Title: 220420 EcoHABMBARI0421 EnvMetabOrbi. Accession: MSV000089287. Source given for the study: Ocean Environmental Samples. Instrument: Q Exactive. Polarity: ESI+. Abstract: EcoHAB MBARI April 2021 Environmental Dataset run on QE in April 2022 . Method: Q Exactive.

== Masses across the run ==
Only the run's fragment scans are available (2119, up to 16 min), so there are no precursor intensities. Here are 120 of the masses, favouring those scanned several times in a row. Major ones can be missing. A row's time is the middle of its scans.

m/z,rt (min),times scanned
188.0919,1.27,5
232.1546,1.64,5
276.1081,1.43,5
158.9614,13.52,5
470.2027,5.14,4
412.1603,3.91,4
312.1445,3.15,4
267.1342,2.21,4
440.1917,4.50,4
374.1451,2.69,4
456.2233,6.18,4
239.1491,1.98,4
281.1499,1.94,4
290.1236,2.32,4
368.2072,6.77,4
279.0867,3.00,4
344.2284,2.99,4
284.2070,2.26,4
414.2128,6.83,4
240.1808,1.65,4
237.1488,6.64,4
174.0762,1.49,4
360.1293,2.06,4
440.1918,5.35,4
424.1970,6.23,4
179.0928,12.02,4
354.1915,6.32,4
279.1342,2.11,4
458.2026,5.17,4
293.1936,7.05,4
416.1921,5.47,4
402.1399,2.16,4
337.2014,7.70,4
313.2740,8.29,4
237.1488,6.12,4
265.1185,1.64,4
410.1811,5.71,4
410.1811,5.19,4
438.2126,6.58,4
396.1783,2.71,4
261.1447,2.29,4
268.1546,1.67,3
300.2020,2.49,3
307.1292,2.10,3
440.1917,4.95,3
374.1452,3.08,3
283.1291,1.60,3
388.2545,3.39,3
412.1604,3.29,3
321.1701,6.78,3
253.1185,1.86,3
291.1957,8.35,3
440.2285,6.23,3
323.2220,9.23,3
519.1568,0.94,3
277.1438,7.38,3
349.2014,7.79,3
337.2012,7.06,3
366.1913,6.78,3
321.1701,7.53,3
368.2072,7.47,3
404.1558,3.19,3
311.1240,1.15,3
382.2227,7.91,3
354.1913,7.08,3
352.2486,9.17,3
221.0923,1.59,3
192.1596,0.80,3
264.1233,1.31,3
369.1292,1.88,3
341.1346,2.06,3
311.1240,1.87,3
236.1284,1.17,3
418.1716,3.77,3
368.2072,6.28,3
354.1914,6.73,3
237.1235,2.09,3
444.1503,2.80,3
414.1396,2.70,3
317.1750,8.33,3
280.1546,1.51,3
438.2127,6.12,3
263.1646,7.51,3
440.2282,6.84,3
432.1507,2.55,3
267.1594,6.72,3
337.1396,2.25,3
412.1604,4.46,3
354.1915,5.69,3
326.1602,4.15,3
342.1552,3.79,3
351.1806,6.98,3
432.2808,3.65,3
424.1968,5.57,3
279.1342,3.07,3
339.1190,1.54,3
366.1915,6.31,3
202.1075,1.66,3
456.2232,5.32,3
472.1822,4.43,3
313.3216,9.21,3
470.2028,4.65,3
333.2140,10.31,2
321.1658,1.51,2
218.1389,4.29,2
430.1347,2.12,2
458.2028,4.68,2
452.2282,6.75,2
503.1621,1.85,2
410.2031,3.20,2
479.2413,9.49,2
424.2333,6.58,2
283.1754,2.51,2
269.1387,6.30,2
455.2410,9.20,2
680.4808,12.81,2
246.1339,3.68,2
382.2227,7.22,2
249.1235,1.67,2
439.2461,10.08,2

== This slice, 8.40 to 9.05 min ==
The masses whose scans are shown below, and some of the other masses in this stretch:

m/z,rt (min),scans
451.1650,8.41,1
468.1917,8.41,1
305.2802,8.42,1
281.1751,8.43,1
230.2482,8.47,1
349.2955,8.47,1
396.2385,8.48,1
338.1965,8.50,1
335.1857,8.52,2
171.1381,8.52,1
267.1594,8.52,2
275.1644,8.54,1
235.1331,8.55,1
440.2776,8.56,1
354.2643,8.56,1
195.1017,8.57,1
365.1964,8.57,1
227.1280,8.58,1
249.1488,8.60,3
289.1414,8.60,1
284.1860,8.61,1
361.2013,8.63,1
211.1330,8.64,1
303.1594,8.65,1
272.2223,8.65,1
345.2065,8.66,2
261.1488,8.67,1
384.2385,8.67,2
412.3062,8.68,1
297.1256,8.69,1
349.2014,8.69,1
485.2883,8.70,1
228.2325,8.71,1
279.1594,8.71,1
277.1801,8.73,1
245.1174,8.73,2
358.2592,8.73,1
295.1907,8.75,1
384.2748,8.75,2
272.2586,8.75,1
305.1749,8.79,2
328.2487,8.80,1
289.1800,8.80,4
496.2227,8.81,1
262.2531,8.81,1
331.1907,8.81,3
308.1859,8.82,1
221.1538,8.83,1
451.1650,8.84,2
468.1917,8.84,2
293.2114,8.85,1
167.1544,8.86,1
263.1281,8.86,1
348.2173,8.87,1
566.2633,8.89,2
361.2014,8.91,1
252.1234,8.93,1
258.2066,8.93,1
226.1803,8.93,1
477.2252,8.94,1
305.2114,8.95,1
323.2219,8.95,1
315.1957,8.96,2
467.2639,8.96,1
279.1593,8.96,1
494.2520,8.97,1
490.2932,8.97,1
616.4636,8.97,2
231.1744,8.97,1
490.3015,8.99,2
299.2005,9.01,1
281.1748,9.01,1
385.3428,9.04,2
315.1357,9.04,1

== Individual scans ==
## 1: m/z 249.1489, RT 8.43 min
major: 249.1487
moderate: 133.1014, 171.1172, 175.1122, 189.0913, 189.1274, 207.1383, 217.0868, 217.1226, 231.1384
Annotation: Ion formula C15H21O3+; adduct and structure open. Confidence 1.00.
Peaks: 249.1487 C15H21O3+ precursor; 231.1384 C15H19O2+ loss of H2O; 217.1226 C14H17O2+ loss of CH4O; 207.1383 C13H19O2+ loss of C2H2O; 189.1274 C13H17O+ loss of C2H4O2; 189.0913 C12H13O2+ loss of C3H8O; 175.1122 C12H15O+ loss of C3H6O2; 171.1172 C13H15+ loss of C2H6O3; 133.1014 C10H13+

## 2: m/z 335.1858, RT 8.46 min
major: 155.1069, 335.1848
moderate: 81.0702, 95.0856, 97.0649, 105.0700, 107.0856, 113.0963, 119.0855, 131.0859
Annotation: Ion formula C19H27O5+; adduct and structure open. Confidence 0.99.
Peaks: 335.1848 C19H27O5+ precursor; 155.1069 C9H15O2+; 131.0859 C10H11+; 119.0855 C9H11+; 113.0963 C7H13O+; 107.0856 C8H11+; 105.0700 C8H9+; 97.0649 C6H9O+; 95.0856 C7H11+; 81.0702 C6H9+

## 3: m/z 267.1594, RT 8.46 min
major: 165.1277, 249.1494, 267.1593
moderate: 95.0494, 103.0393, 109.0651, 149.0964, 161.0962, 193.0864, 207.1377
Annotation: Ion formula C15H23O4+; adduct and structure open. Confidence 1.00.
Peaks: 267.1593 C15H23O4+ precursor; 249.1494 C15H21O3+ loss of H2O; 207.1377 C13H19O2+ loss of C2H4O2; 193.0864 C11H13O3+ loss of C4H10O; 165.1277 C11H17O+; 161.0962 C11H13O+; 149.0964 C10H13O+; 109.0651 C7H9O+; 103.0393 C4H7O3+; 95.0494 C6H7O+

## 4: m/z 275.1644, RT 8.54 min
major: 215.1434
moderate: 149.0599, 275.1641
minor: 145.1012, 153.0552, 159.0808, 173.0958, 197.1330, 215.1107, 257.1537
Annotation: Ion formula C17H23O3+; adduct and structure open. Confidence 1.00.
Peaks: 275.1641 C17H23O3+ precursor; 257.1537 C17H21O2+ loss of H2O; 215.1434 C15H19O+ loss of C2H4O2; 173.0958 C12H13O+; 159.0808 C11H11O+; 153.0552 C8H9O3+; 149.0599 C9H9O2+; 145.1012 C11H13+

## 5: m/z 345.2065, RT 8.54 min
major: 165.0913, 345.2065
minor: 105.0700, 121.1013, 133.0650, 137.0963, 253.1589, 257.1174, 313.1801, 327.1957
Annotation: Ion formula C21H29O4+; adduct and structure open. Confidence 1.00.
Peaks: 345.2065 C21H29O4+ precursor; 327.1957 C21H27O3+ loss of H2O; 313.1801 C20H25O3+ loss of CH4O; 257.1174 C16H17O3+ loss of C5H12O; 253.1589 C18H21O+ loss of C3H8O3; 165.0913 C10H13O2+; 137.0963 C9H13O+; 133.0650 C9H9O+; 121.1013 C9H13+; 105.0700 C8H9+

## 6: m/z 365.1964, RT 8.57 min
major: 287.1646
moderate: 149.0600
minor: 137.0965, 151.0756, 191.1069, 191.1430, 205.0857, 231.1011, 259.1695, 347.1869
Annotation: Ion C20H29O6+, likely [M+H]+ of C20H28O6; structure open. Confidence 0.95.
Ranked candidates for C20H28O6 [M+H]+: CC(=O)OC1CCC(C)(C)C2(O)C(O)C3C(=O)C4=C(CC3CC12)OCC4, p=10%; COC(=O)C1(C)CCCC2(C)C1CCC1(O)OC12CCC1=CCOC1=O, p=4%; none of these, p=86%
Peaks: 347.1869 C20H27O5+ loss of H2O; 287.1646 C18H23O3+ loss of C2H6O3; 259.1695 C17H23O2+; 231.1011 C14H15O3+; 205.0857 C12H13O3+; 191.1430 C13H19O+; 191.1069 C12H15O2+; 151.0756 C9H11O2+; 149.0600 C9H9O2+; 137.0965 C9H13O+

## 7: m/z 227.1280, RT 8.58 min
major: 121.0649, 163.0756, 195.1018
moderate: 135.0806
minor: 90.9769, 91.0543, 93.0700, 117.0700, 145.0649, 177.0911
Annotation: Ion formula C12H19O4+; adduct and structure open. Confidence 1.00.
Peaks: 195.1018 C11H15O3+ loss of CH4O; 177.0911 C11H13O2+; 163.0756 C10H11O2+; 135.0806 C9H11O+ loss of C3H8O3; 121.0649 C8H9O+

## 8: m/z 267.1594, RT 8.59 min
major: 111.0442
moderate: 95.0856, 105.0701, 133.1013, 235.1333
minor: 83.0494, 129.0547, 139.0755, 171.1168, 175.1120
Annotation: Ion formula C15H23O4+; adduct and structure open. Confidence 1.00.
Peaks: 235.1333 C14H19O3+ loss of CH4O; 175.1120 C12H15O+ loss of C3H8O3; 171.1168 C13H15+; 139.0755 C8H11O2+; 133.1013 C10H13+; 129.0547 C6H9O3+; 111.0442 C6H7O2+; 105.0701 C8H9+; 95.0856 C7H11+; 83.0494 C5H7O+

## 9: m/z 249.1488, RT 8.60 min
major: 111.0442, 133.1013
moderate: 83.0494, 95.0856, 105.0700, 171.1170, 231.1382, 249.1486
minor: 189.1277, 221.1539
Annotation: Ion formula C15H21O3+; adduct and structure open. Confidence 1.00.
Peaks: 249.1486 C15H21O3+ precursor; 231.1382 C15H19O2+ loss of H2O; 221.1539 C14H21O2+ loss of CO; 189.1277 C13H17O+ loss of C2H4O2; 171.1170 C13H15+ loss of C2H6O3; 133.1013 C10H13+; 111.0442 C6H7O2+; 105.0700 C8H9+; 95.0856 C7H11+; 83.0494 C5H7O+

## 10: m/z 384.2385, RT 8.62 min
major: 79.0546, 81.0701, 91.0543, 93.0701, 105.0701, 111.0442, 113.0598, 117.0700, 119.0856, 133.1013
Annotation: Ion C20H34NO6+, likely [M+NH4]+ of C20H30O6; structure open. Confidence 0.95.
Peaks: 133.1013 C10H13+; 119.0856 C9H11+; 117.0700 C9H9+; 113.0598 C6H9O2+; 111.0442 C6H7O2+; 105.0701 C8H9+; 93.0701 C7H9+; 91.0543 C7H7+; 81.0701 C6H9+; 79.0546 C6H7+

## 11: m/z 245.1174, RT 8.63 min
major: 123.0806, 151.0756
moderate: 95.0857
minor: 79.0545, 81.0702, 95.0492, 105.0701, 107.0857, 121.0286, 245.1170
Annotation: Ion formula C15H17O3+; adduct and structure open. Confidence 1.00.
Peaks: 245.1170 C15H17O3+ precursor; 151.0756 C9H11O2+ loss of C6H6O; 123.0806 C8H11O+; 121.0286 C7H5O2+; 107.0857 C8H11+; 105.0701 C8H9+; 95.0857 C7H11+; 81.0702 C6H9+

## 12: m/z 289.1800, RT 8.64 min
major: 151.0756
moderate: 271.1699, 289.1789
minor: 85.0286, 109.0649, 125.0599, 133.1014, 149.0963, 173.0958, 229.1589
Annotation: Ion formula C18H25O3+; adduct and structure open. Confidence 1.00.
Peaks: 289.1789 C18H25O3+ precursor; 271.1699 C18H23O2+ loss of H2O; 229.1589 C16H21O+ loss of C2H4O2; 173.0958 C12H13O+; 151.0756 C9H11O2+; 149.0963 C10H13O+; 133.1014 C10H13+; 125.0599 C7H9O2+; 109.0649 C7H9O+; 85.0286 C4H5O2+

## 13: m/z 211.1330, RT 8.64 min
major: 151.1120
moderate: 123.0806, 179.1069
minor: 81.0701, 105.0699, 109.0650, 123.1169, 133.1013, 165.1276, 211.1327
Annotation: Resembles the [M+H]+ spectrum of Methyl jasmonate (CCC=CCC1C(=O)CCC1CC(=O)OC, m/z 225.1485); the precursor differs by -CH2. Likely C12H18O3, observed as [M+H]+. Treat the relationship as a lead only.
Peaks: 211.1327 C12H19O3+ precursor; 179.1069 C11H15O2+ loss of CH4O; 165.1276 C11H17O+ loss of CH2O2; 151.1120 C10H15O+ loss of C2H4O2; 133.1013 C10H13+ loss of C2H6O3; 123.1169 C9H15+ loss of C3H4O3; 123.0806 C8H11O+ loss of C4H8O2; 109.0650 C7H9O+; 105.0699 C8H9+; 81.0701 C6H9+

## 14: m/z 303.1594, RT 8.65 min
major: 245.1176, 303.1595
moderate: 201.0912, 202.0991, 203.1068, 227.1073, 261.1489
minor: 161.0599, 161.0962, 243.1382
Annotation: Ion formula C18H23O4+; adduct and structure open. Confidence 1.00.
Peaks: 303.1595 C18H23O4+ precursor; 261.1489 C16H21O3+ loss of C2H2O; 245.1176 C15H17O3+ loss of C3H6O; 243.1382 C16H19O2+ loss of C2H4O2; 227.1073 C15H15O2+ loss of C3H8O2; 203.1068 C13H15O2+; 202.0991 C13H14O2+•; 201.0912 C13H13O2+; 161.0962 C11H13O+; 161.0599 C10H9O2+

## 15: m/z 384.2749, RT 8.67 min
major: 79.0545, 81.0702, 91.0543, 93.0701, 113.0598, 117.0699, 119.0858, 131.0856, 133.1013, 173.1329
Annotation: Ion formula C21H38NO5+; adduct and structure open. Confidence 0.99.
Peaks: 173.1329 C13H17+; 133.1013 C10H13+; 131.0856 C10H11+; 119.0858 C9H11+; 117.0699 C9H9+; 113.0598 C6H9O2+; 93.0701 C7H9+; 91.0543 C7H7+; 81.0702 C6H9+; 79.0545 C6H7+

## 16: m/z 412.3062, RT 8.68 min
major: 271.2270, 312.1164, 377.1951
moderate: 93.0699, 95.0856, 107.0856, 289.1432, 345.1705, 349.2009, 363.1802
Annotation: Ion formula C23H42NO5+; adduct and structure open. Confidence 0.97.
Ranked candidates for C23H38O5 [M+NH4]+: Gemeprost, CCCCC(C)(C)C(O)C=CC1C(O)CC(=O)C1CCCCC=CC(=O)OC, p=31%; Butaprost (free acid), CCCC1(C(O)CC=CC2C(O)CC(=O)C2CCCCCCC(=O)O)CCC1, p=7%; none of these, p=62%
Peaks: 271.2270 C16H31O3+; 107.0856 C8H11+; 95.0856 C7H11+; 93.0699 C7H9+

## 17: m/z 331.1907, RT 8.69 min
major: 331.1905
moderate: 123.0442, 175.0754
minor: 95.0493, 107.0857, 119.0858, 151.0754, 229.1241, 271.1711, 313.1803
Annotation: Ion formula C20H27O4+; adduct and structure open. Confidence 1.00.
Peaks: 331.1905 C20H27O4+ precursor; 313.1803 C20H25O3+ loss of H2O; 175.0754 C11H11O2+; 151.0754 C9H11O2+; 123.0442 C7H7O2+; 119.0858 C9H11+; 107.0857 C8H11+; 95.0493 C6H7O+

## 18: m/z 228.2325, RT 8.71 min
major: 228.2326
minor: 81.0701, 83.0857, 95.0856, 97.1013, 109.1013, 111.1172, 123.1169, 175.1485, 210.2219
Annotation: Ion C14H30NO+, likely [M+H]+ of C14H29NO; structure open. Confidence 0.85.
Peaks: 228.2326 C14H30NO+ precursor; 210.2219 C14H28N+ loss of H2O; 123.1169 C9H15+; 111.1172 C8H15+; 109.1013 C8H13+; 97.1013 C7H13+; 95.0856 C7H11+; 83.0857 C6H11+; 81.0701 C6H9+

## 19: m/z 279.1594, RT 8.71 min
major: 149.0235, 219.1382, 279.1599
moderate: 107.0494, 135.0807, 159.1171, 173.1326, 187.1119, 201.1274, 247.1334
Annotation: Ion formula C16H23O4+; adduct and structure open. Confidence 1.00.
Peaks: 279.1599 C16H23O4+ precursor; 247.1334 C15H19O3+ loss of CH4O; 219.1382 C14H19O2+ loss of C2H4O2; 201.1274 C14H17O+ loss of C2H6O3; 187.1119 C13H15O+ loss of C3H8O3; 173.1326 C13H17+; 159.1171 C12H15+; 149.0235 C8H5O3+; 135.0807 C9H11O+; 107.0494 C7H7O+

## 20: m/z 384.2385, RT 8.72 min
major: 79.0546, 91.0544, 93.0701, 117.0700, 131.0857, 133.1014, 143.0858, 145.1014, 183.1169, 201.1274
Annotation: Ion C20H34NO6+, likely [M+NH4]+ of C20H30O6; structure open. Confidence 0.98.
Peaks: 201.1274 C14H17O+; 183.1169 C14H15+; 145.1014 C11H13+; 143.0858 C11H11+; 133.1014 C10H13+; 131.0857 C10H11+; 117.0700 C9H9+; 93.0701 C7H9+; 91.0544 C7H7+; 79.0546 C6H7+

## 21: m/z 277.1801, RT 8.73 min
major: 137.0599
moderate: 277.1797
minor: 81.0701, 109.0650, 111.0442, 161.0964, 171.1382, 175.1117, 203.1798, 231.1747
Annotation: Ion formula C17H25O3+; adduct and structure open. Confidence 1.00.
Peaks: 277.1797 C17H25O3+ precursor; 231.1747 C16H23O+ loss of CH2O2; 203.1798 C15H23+ loss of C2H2O3; 175.1117 C12H15O+; 171.1382 C10H19O2+; 161.0964 C11H13O+; 137.0599 C8H9O2+; 111.0442 C6H7O2+; 109.0650 C7H9O+; 81.0701 C6H9+

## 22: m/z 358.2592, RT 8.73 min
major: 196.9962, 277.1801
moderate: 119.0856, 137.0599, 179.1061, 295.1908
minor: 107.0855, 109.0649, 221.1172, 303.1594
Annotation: Ion C19H36NO5+, likely [M+NH4]+ of C19H32O5; structure open. Confidence 0.95.
Peaks: 295.1908 C17H27O4+; 277.1801 C17H25O3+; 179.1061 C11H15O2+; 137.0599 C8H9O2+; 119.0856 C9H11+; 109.0649 C7H9O+; 107.0855 C8H11+

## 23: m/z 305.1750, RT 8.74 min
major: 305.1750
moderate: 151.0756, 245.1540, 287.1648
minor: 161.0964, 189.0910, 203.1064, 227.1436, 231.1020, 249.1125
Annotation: Ion formula C18H25O4+; adduct and structure open. Confidence 1.00.
Peaks: 305.1750 C18H25O4+ precursor; 287.1648 C18H23O3+ loss of H2O; 249.1125 C14H17O4+ loss of C4H8; 245.1540 C16H21O2+ loss of C2H4O2; 231.1020 C14H15O3+ loss of C4H10O; 227.1436 C16H19O+ loss of C2H6O3; 203.1064 C13H15O2+; 189.0910 C12H13O2+; 161.0964 C11H13O+; 151.0756 C9H11O2+

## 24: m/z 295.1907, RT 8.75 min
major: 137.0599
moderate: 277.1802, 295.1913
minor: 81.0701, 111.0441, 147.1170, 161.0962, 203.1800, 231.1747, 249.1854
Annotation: Ion formula C17H27O4+; adduct and structure open. Confidence 0.99.
Peaks: 295.1913 C17H27O4+ precursor; 277.1802 C17H25O3+ loss of H2O; 249.1854 C16H25O2+ loss of CH2O2; 231.1747 C16H23O+ loss of CH2O2 + H2O; 203.1800 C15H23+ loss of C2H4O4; 161.0962 C11H13O+; 147.1170 C11H15+; 137.0599 C8H9O2+; 111.0441 C6H7O2+; 81.0701 C6H9+

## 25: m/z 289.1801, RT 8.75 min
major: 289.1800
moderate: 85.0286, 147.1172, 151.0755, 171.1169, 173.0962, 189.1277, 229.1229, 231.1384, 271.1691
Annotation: Ion formula C18H25O3+; adduct and structure open. Confidence 0.99.
Peaks: 289.1800 C18H25O3+ precursor; 271.1691 C18H23O2+ loss of H2O; 231.1384 C15H19O2+ loss of C3H6O; 229.1229 C15H17O2+ loss of C3H8O; 189.1277 C13H17O+; 173.0962 C12H13O+; 171.1169 C13H15+; 151.0755 C9H11O2+; 147.1172 C11H15+; 85.0286 C4H5O2+

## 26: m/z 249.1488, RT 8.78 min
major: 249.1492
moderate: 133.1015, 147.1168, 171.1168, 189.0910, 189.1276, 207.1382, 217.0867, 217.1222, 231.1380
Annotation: Ion formula C15H21O3+; adduct and structure open. Confidence 1.00.
Peaks: 249.1492 C15H21O3+ precursor; 231.1380 C15H19O2+ loss of H2O; 217.1222 C14H17O2+ loss of CH4O; 207.1382 C13H19O2+ loss of C2H2O; 189.1276 C13H17O+ loss of C2H4O2; 189.0910 C12H13O2+ loss of C3H8O; 171.1168 C13H15+ loss of C2H6O3; 147.1168 C11H15+; 133.1015 C10H13+

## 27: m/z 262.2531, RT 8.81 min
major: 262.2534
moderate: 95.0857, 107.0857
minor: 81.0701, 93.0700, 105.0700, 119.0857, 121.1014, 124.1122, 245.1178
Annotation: Ion formula C18H32N+; adduct and structure open. Confidence 1.00.
Peaks: 262.2534 C18H32N+ precursor; 124.1122 C8H14N+; 121.1014 C9H13+; 119.0857 C9H11+; 107.0857 C8H11+; 105.0700 C8H9+; 95.0857 C7H11+; 93.0700 C7H9+; 81.0701 C6H9+

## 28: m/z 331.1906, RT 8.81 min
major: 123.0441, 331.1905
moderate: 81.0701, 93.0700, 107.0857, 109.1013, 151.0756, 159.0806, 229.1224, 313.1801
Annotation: Ion formula C20H27O4+; adduct and structure open. Confidence 1.00.
Peaks: 331.1905 C20H27O4+ precursor; 313.1801 C20H25O3+ loss of H2O; 229.1224 C15H17O2+; 159.0806 C11H11O+; 151.0756 C9H11O2+; 123.0441 C7H7O2+; 109.1013 C8H13+; 107.0857 C8H11+; 93.0700 C7H9+; 81.0701 C6H9+

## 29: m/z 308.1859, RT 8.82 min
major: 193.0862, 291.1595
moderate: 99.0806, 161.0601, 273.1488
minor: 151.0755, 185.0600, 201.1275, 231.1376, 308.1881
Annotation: Ion C17H26NO4+, likely [M+NH4]+ of C17H22O4; structure open. Confidence 0.99.
Peaks: 308.1881 C17H26NO4+ precursor; 291.1595 C17H23O4+ loss of NH3; 273.1488 C17H21O3+ loss of H2O + NH3; 231.1376 C15H19O2+ loss of C2H7NO2; 201.1275 C14H17O+; 193.0862 C11H13O3+; 161.0601 C10H9O2+; 151.0755 C9H11O2+; 99.0806 C6H11O+

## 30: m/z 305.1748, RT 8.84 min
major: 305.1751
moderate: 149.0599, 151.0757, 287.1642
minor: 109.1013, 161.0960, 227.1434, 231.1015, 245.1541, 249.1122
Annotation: Ion formula C18H25O4+; adduct and structure open. Confidence 1.00.
Peaks: 305.1751 C18H25O4+ precursor; 287.1642 C18H23O3+ loss of H2O; 249.1122 C14H17O4+ loss of C4H8; 245.1541 C16H21O2+ loss of C2H4O2; 231.1015 C14H15O3+ loss of C4H10O; 227.1434 C16H19O+ loss of C2H6O3; 161.0960 C11H13O+; 151.0757 C9H11O2+; 149.0599 C9H9O2+; 109.1013 C8H13+

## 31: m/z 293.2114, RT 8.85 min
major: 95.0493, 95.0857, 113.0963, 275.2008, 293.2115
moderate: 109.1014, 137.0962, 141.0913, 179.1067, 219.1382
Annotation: Ion formula C18H29O3+; adduct and structure open. Confidence 1.00.
Peaks: 293.2115 C18H29O3+ precursor; 275.2008 C18H27O2+ loss of H2O; 219.1382 C14H19O2+ loss of C4H10O; 179.1067 C11H15O2+; 141.0913 C8H13O2+; 137.0962 C9H13O+; 113.0963 C7H13O+; 109.1014 C8H13+; 95.0857 C7H11+; 95.0493 C6H7O+

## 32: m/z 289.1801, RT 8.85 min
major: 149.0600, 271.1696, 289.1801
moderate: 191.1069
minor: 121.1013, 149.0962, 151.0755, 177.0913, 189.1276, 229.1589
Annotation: Ion formula C18H25O3+; adduct and structure open. Confidence 1.00.
Peaks: 289.1801 C18H25O3+ precursor; 271.1696 C18H23O2+ loss of H2O; 229.1589 C16H21O+ loss of C2H4O2; 191.1069 C12H15O2+ loss of C6H10O; 189.1276 C13H17O+; 177.0913 C11H13O2+; 151.0755 C9H11O2+; 149.0962 C10H13O+; 149.0600 C9H9O2+; 121.1013 C9H13+

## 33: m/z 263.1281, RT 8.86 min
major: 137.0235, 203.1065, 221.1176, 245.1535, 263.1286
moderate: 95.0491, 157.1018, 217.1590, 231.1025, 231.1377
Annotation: Ion formula C15H19O4+; adduct and structure open. Confidence 1.00.
Peaks: 263.1286 C15H19O4+ precursor; 231.1025 C14H15O3+ loss of CH4O; 221.1176 C13H17O3+ loss of C2H2O; 203.1065 C13H15O2+ loss of C2H4O2; 157.1018 C12H13+; 137.0235 C7H5O3+; 95.0491 C6H7O+

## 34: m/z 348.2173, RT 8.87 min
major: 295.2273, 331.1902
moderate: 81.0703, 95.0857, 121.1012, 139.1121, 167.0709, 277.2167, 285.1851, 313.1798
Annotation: Ion C20H30NO4+, likely [M+NH4]+ of C20H26O4; structure open. Confidence 0.95.
Peaks: 331.1902 C20H27O4+ loss of NH3; 313.1798 C20H25O3+ loss of H2O + NH3; 285.1851 C19H25O2+ loss of CH5NO2; 277.2167 C18H29O2+ loss of C2HNO2; 167.0709 C9H11O3+; 139.1121 C9H15O+; 121.1012 C9H13+; 95.0857 C7H11+; 81.0703 C6H9+

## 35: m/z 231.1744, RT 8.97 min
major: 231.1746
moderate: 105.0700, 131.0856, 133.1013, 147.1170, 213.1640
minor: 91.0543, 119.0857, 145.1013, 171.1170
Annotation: Ion formula C16H23O+; adduct and structure open. Confidence 1.00.
Peaks: 231.1746 C16H23O+ precursor; 213.1640 C16H21+ loss of H2O; 171.1170 C13H15+ loss of C3H8O; 147.1170 C11H15+ loss of C5H8O; 145.1013 C11H13+ loss of C5H10O; 133.1013 C10H13+ loss of C6H10O; 131.0856 C10H11+; 119.0857 C9H11+; 105.0700 C8H9+; 91.0543 C7H7+

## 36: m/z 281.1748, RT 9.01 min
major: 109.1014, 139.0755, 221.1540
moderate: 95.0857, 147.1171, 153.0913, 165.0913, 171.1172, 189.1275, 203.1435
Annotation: Ion C16H25O4+, likely [M+H]+ of C16H24O4; structure open. Confidence 0.96.
Peaks: 221.1540 C14H21O2+ loss of C2H4O2; 203.1435 C14H19O+ loss of C2H6O3; 189.1275 C13H17O+ loss of C3H8O3; 171.1172 C13H15+; 165.0913 C10H13O2+; 153.0913 C9H13O2+; 147.1171 C11H15+; 139.0755 C8H11O2+; 109.1014 C8H13+; 95.0857 C7H11+

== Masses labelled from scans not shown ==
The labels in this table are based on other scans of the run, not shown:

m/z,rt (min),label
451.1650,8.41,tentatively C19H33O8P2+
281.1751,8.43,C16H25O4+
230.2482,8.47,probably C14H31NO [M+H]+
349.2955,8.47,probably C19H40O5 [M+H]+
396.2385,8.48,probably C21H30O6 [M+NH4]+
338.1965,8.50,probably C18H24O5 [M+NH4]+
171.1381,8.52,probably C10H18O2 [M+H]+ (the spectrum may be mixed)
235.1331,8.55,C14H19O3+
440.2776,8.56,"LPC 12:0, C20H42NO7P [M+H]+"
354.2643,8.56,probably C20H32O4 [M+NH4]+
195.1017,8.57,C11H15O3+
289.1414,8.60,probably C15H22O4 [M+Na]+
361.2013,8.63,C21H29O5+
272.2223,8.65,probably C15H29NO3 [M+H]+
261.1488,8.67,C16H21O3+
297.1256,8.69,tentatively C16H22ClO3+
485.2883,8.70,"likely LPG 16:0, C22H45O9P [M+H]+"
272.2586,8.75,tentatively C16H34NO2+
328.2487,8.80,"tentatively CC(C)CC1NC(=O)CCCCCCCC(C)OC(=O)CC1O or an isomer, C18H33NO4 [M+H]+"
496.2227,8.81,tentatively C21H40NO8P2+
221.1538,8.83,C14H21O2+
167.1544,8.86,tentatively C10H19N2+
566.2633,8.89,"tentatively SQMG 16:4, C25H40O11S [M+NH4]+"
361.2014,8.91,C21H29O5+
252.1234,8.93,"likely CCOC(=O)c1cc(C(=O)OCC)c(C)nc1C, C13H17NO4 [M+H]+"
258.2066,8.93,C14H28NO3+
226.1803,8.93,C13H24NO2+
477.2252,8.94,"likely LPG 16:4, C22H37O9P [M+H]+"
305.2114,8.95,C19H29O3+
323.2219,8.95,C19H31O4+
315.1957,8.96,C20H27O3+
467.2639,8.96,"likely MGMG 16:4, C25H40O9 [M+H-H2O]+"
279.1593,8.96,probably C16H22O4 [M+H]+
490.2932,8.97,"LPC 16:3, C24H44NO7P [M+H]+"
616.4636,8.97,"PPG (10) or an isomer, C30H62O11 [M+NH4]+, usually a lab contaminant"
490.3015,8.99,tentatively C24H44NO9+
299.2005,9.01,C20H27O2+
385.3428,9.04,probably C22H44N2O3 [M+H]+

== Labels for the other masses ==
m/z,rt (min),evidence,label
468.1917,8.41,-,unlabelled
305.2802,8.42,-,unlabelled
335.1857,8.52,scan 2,C19H27O5+
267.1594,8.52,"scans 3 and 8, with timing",probably [M+H]+ of the molecule that gives 289.1414 (C15H22O4)
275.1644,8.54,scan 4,C17H23O3+
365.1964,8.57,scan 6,probably C20H28O6 [M+H]+
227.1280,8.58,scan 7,C12H19O4+
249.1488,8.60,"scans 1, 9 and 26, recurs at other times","C15H21O3+ (perhaps background, or a peak's tail)"
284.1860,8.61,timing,probably [M+NH4]+ of the molecule that gives 289.1414 (C15H22O4)
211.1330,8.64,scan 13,probably C12H18O3 [M+H]+
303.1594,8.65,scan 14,C18H23O4+
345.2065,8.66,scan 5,C21H29O4+
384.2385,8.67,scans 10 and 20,probably C20H30O6 [M+NH4]+
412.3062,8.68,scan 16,C23H42NO5+
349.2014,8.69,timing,probably [M+H-H2O]+ of the molecule that gives 384.2385 (C20H30O6)
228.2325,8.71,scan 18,probably C14H29NO [M+H]+
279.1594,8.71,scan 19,C16H23O4+
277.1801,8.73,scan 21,C17H25O3+
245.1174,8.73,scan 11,C15H17O3+
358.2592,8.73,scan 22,probably C19H32O5 [M+NH4]+
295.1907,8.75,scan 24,C17H27O4+
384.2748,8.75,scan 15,C21H38NO5+
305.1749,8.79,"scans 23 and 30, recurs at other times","C18H25O4+ (perhaps background, or a peak's tail)"
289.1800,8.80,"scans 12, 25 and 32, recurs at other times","C18H25O3+ (perhaps background, or a peak's tail)"
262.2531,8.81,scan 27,C18H32N+
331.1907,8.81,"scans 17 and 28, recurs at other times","C20H27O4+ (perhaps background, or a peak's tail)"
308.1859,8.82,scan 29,probably C17H22O4 [M+NH4]+
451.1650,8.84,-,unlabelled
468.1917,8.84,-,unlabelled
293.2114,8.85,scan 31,C18H29O3+
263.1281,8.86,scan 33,C15H19O4+
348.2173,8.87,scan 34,probably C20H26O4 [M+NH4]+
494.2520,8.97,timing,probably [M+NH4]+ of the molecule that gives 477.2252 (likely LPG 16:4)
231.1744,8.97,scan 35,C16H23O+
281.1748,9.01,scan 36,probably C16H24O4 [M+H]+
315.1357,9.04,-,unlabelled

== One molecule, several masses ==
- At 8.60 min, 3 masses probably come from one molecule, C15H22O4: 289.1414 [M+Na]+, 267.1594 [M+H]+ and 284.1860 [M+NH4]+.
- At 8.67 min, 2 masses probably come from one molecule, C20H30O6: 384.2385 [M+NH4]+ and 349.2014 [M+H-H2O]+.
- At 8.94 min, 2 masses probably come from one molecule, likely LPG 16:4 (C22H37O9P): 477.2252 [M+H]+ and 494.2520 [M+NH4]+.